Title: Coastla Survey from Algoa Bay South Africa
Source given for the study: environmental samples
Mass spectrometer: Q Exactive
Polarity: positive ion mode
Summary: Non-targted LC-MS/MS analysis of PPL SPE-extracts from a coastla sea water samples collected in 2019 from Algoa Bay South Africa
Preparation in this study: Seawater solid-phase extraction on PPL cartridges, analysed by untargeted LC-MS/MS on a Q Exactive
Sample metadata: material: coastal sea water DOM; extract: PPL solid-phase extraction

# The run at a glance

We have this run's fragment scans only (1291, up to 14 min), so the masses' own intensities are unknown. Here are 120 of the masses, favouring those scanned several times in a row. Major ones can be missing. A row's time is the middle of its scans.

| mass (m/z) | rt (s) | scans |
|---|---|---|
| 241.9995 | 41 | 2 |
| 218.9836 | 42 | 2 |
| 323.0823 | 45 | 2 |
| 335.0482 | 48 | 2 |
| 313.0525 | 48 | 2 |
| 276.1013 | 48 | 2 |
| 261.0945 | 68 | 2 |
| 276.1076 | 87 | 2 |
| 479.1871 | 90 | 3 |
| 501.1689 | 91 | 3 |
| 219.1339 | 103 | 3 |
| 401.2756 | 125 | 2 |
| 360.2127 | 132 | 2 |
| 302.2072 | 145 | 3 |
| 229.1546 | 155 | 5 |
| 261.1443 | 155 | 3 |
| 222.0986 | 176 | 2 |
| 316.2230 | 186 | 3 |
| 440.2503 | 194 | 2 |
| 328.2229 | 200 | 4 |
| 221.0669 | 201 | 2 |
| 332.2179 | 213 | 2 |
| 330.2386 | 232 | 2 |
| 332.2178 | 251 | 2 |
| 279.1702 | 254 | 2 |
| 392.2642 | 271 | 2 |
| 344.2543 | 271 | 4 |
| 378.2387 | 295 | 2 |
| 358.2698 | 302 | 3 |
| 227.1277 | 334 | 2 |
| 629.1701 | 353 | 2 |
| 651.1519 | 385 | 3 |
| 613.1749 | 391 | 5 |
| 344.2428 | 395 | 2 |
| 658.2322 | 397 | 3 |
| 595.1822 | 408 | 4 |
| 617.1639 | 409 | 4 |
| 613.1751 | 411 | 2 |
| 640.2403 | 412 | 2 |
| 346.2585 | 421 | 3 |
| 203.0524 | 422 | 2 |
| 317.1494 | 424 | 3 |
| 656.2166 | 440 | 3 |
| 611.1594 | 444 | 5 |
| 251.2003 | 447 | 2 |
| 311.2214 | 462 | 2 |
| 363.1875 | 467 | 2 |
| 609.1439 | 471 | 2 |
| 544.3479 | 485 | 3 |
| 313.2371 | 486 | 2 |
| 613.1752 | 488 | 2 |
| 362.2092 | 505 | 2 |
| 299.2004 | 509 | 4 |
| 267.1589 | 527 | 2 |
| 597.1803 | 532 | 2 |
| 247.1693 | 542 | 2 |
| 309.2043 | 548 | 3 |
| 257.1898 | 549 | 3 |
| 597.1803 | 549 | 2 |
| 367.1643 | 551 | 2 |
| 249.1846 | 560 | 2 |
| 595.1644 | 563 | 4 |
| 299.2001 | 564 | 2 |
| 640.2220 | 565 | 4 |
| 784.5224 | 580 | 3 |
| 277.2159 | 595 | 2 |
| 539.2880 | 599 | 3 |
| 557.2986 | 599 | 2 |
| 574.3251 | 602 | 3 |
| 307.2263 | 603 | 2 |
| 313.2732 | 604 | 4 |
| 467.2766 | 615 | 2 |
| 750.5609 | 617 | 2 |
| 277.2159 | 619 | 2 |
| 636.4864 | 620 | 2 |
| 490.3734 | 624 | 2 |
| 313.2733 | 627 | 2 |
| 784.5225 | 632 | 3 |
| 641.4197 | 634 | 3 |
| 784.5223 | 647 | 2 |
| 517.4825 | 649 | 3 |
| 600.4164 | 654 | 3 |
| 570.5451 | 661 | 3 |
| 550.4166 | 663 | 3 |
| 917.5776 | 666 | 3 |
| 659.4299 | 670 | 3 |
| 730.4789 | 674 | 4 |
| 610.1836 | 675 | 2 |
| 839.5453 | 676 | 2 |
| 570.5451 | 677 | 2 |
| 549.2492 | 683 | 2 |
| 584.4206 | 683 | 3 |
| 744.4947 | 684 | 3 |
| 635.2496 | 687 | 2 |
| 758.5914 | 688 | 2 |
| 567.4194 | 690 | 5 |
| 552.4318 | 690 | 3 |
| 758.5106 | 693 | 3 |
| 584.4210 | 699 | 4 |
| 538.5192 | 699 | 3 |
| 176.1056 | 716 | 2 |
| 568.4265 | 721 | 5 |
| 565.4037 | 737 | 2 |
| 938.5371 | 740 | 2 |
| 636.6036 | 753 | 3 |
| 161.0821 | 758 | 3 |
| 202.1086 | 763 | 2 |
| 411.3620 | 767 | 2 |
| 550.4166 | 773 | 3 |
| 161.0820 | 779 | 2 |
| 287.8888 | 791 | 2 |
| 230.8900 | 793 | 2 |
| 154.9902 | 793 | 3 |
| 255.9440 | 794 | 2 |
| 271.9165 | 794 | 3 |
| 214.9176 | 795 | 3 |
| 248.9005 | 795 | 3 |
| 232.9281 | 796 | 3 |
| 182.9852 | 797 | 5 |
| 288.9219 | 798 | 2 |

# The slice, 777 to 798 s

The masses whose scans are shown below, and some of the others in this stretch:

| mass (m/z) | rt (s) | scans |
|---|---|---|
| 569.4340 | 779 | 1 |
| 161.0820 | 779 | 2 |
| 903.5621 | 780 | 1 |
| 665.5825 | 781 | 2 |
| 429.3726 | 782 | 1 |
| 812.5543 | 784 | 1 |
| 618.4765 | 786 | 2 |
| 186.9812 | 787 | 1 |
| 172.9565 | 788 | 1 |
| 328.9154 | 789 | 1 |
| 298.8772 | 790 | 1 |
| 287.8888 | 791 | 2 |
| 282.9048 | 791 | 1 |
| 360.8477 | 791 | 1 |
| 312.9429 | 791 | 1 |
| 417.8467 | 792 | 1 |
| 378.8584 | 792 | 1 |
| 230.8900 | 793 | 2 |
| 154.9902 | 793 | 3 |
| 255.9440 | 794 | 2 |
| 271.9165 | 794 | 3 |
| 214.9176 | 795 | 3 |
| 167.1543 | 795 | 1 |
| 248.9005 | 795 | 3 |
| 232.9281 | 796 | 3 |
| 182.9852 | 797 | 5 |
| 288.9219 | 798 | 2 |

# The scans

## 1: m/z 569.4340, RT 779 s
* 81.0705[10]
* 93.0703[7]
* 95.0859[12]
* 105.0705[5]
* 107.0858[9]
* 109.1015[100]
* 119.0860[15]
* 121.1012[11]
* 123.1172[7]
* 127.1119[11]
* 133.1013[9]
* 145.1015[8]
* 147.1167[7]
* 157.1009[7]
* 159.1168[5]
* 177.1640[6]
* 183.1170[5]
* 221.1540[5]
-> Ion formula C40H57O2+; adduct and structure open. Likely class: Prenol lipids.
Peaks:
  221.1540 C14H21O2+
  183.1170 C14H15+
  177.1640 C13H21+
  159.1168 C12H15+
  157.1009 C12H13+
  147.1167 C11H15+
  145.1015 C11H13+
  133.1013 C10H13+
  127.1119 C8H15O+
  123.1172 C9H15+
  121.1012 C9H13+
  119.0860 C9H11+
  109.1015 C8H13+
  107.0858 C8H11+
  105.0705 C8H9+
  95.0859 C7H11+
  93.0703 C7H9+
  81.0705 C6H9+

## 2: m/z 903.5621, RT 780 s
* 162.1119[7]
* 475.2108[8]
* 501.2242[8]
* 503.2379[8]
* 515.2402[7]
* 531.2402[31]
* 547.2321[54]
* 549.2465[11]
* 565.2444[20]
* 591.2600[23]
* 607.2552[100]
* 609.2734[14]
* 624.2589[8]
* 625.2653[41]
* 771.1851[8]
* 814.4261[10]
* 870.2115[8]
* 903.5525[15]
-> Ion C55H75N4O7+, likely [M+H]+ of C55H74N4O7; structure open. Likely class: Tetrapyrroles and derivatives.
Chance of each structure for C55H74N4O7 [M+H]+:
  C=Cc1c(C)c2cc3nc(c4c5nc(cc6[nH]c(cc1[nH]2)c(C)c6CC)C(C)=C5C(=O)OC4(O)C(=O)OC)C(CCC(=O)OCC=C(C)CCCC(C)CCCC(C)CCCC(C)C)C3C: 0.29
  C=Cc1c(C)c2cc3nc(c4c5[nH]c(cc6nc(cc1[nH]2)C(CO)=C6CC)c(C)c5C(=O)C4(O)C(=O)OC)C(CCC(=O)OCC=C(C)CCCC(C)CCCC(C)CCCC(C)C)C3C (in silico): 0.09
  none of these: 0.62
Peaks:
  625.2653 C35H37N4O7+
  607.2552 C35H35N4O6+
  591.2600 C35H35N4O5+
  565.2444 C33H33N4O5+
  549.2465 C30H35N3O7+•
  547.2321 C30H33N3O7+•
  162.1119 C7H16NO3+

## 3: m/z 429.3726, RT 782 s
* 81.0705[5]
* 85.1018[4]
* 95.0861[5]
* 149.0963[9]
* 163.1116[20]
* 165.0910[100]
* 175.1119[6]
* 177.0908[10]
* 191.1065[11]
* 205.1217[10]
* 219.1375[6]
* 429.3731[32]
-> Ion formula C29H49O2+; adduct and structure open. Likely class: Prenol lipids.
Peaks:
  429.3731 precursor
  219.1375 C14H19O2+
  205.1217 C13H17O2+
  191.1065 C12H15O2+
  177.0908 C11H13O2+
  175.1119 C12H15O+
  165.0910 C10H13O2+
  163.1116 C11H15O+
  149.0963 C10H13O+
  95.0861 C7H11+
  85.1018 C6H13+
  81.0705 C6H9+

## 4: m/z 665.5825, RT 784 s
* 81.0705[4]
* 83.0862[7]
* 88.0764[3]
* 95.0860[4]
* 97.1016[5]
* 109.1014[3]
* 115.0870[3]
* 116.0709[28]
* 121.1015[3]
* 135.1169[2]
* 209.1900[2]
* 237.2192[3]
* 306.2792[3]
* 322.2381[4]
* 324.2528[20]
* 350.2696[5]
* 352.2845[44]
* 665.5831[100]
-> Tentative composition C40H77N2O5+.
Chance of each structure for C40H76N2O5 [M+H]+:
  CCCCCCC=CCCCCCCCC(=O)OC(CCCCCCCCCC)CCCCCCCC(=O)NC(CCCN)C(=O)O: 0.15
  CCCCCCCCCCCCCC(CC(=O)NC(CCCN)C(=O)O)OC(=O)CCCCCCCCCC1CC1CCCCCC: 0.08
  CCCCCCCCCC=CCCCCCCCC(=O)OC(CCCCCCCC)CCCCCCC(=O)NC(CCCN)C(=O)O: 0.06
  none of these: 0.71
Peaks:
  665.5831 precursor
  352.2845 C21H38NO3+
  350.2696 C21H36NO3+
  324.2528 C19H34NO3+
  322.2381 C19H32NO3+
  306.2792 C20H36NO+
  209.1900 C14H25O+
  135.1169 C10H15+
  121.1015 C9H13+
  116.0709 C5H10NO2+
  115.0870 C5H11N2O+
  109.1014 C8H13+
  97.1016 C7H13+
  95.0860 C7H11+
  88.0764 C4H10NO+
  83.0862 C6H11+
  81.0705 C6H9+

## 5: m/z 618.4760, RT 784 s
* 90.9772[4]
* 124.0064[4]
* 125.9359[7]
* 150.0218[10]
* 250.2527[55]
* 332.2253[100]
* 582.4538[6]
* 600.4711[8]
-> Tentatively Flavocristamide A, CC(C)CCCCCCCCCC=CC(O)C(CS(=O)(=O)O)NC(=O)CC(O)CCCCCCCCCCCC(C)C or a related isomer (C34H67NO6S, [M+H]+). Likely class: Fatty Acyls.
Peaks:
  332.2253 C17H34NO3S+
  250.2527 C17H32N+
  150.0218 C4H8NO3S+
  124.0064 C2H6NO3S+

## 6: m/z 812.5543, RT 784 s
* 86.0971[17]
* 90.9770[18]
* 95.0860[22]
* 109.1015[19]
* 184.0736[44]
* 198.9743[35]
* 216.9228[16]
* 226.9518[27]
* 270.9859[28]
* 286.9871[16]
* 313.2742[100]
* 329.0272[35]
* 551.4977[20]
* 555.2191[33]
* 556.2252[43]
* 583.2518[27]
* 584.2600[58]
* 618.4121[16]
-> Fragments with one fitting formula: 109.1015 C8H13+, 95.0860 C7H11+, 86.0971 C5H12N+. Formula: undetermined. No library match.

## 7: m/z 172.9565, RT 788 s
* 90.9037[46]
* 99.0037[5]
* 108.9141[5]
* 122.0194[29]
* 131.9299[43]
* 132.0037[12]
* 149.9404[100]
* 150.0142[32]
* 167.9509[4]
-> Likely iron adduct ion: FeC4H6N2Cl+.

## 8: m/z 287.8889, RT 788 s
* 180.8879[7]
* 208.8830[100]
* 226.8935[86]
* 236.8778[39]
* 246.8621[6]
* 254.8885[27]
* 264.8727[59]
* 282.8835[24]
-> Likely inorganic or metal-containing ion.

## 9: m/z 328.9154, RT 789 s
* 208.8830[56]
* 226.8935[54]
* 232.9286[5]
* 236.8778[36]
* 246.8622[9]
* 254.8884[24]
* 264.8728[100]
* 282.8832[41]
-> Likely inorganic or metal-containing ion.

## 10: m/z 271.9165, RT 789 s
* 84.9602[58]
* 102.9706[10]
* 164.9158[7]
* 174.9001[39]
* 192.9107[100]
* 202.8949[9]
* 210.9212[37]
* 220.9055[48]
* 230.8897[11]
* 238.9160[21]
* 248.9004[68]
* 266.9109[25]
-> Likely inorganic or metal-containing ion.

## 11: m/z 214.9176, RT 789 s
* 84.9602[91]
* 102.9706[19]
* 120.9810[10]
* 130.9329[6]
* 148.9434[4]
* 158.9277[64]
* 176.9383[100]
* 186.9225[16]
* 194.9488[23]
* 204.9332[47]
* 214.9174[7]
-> Likely inorganic or metal-containing ion.

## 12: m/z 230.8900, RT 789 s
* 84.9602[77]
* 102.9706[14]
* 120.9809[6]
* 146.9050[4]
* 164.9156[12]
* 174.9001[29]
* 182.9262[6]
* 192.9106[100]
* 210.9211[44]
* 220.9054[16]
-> Likely inorganic or metal-containing ion.

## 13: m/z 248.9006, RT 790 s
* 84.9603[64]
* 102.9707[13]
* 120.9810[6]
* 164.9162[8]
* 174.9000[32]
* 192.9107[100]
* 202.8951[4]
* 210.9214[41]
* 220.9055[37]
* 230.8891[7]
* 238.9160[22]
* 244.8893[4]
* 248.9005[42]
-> Likely inorganic or metal-containing ion.

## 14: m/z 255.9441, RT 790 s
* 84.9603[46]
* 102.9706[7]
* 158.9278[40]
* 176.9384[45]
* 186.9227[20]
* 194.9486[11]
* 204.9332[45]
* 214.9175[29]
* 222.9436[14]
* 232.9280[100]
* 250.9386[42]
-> Likely inorganic or metal-containing ion.

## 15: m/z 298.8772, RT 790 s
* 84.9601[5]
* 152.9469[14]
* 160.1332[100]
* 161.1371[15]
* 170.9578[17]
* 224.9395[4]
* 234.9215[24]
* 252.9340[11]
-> Likely inorganic or metal-containing ion.

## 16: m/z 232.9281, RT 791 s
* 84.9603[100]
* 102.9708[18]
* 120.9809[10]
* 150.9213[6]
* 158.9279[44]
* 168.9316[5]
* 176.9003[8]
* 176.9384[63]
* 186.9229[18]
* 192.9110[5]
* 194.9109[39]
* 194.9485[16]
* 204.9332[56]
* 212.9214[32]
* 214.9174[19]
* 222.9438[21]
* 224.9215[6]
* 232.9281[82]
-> Likely inorganic or metal-containing ion.

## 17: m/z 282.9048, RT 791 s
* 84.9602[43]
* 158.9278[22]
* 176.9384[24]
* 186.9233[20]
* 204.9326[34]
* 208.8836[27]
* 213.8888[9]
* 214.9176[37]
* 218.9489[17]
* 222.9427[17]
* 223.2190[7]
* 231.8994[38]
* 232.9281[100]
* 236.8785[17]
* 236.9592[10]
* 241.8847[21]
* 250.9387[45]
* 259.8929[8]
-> Likely inorganic or metal-containing ion.

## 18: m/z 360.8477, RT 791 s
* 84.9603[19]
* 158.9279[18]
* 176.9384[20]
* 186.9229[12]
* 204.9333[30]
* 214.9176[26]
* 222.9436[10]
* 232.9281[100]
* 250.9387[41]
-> Likely inorganic or metal-containing ion.

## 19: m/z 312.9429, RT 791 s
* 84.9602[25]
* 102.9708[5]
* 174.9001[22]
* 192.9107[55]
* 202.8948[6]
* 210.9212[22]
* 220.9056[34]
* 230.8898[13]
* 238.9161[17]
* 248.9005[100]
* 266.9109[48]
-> Likely inorganic or metal-containing ion.

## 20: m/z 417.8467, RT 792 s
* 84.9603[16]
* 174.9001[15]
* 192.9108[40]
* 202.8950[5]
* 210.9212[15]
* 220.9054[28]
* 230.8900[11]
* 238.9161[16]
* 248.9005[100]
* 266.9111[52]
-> Likely inorganic or metal-containing ion.

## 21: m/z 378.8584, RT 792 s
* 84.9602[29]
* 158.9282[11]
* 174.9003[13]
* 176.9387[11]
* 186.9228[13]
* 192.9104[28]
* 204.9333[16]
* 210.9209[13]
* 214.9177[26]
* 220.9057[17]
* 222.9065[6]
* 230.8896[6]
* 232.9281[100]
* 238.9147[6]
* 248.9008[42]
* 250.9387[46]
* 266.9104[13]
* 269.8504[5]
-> Likely inorganic or metal-containing ion.

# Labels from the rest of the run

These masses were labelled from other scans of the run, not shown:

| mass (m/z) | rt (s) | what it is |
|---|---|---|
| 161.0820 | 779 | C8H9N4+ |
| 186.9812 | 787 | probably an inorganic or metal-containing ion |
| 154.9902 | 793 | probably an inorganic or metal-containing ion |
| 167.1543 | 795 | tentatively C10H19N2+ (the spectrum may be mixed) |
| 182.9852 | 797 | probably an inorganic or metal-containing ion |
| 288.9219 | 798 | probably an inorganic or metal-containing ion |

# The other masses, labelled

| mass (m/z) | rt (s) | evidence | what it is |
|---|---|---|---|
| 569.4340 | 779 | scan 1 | C40H57O2+ |
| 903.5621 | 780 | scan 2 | probably C55H74N4O7 [M+H]+ |
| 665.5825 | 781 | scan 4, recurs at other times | tentatively C40H77N2O5+ (perhaps background, or a peak's tail) |
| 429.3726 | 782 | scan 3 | C29H49O2+ |
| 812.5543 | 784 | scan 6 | unknown |
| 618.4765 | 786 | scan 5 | tentatively Flavocristamide A or an isomer, C34H67NO6S [M+H]+ |
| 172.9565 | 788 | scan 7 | probably an iron adduct ion |
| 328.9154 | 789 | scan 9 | probably an inorganic or metal-containing ion |
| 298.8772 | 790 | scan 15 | probably an inorganic or metal-containing ion |
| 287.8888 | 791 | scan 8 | probably an inorganic or metal-containing ion |
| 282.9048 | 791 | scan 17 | probably an inorganic or metal-containing ion |
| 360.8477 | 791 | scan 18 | probably an inorganic or metal-containing ion |
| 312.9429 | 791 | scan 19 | probably an inorganic or metal-containing ion |
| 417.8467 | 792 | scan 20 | probably an inorganic or metal-containing ion |
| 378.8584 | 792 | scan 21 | probably an inorganic or metal-containing ion |
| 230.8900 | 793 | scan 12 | probably an inorganic or metal-containing ion |
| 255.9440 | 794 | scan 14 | probably an inorganic or metal-containing ion |
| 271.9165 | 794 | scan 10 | probably an inorganic or metal-containing ion |
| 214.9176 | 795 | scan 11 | probably an inorganic or metal-containing ion |
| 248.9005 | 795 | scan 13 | probably an inorganic or metal-containing ion |
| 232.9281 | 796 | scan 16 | probably an inorganic or metal-containing ion |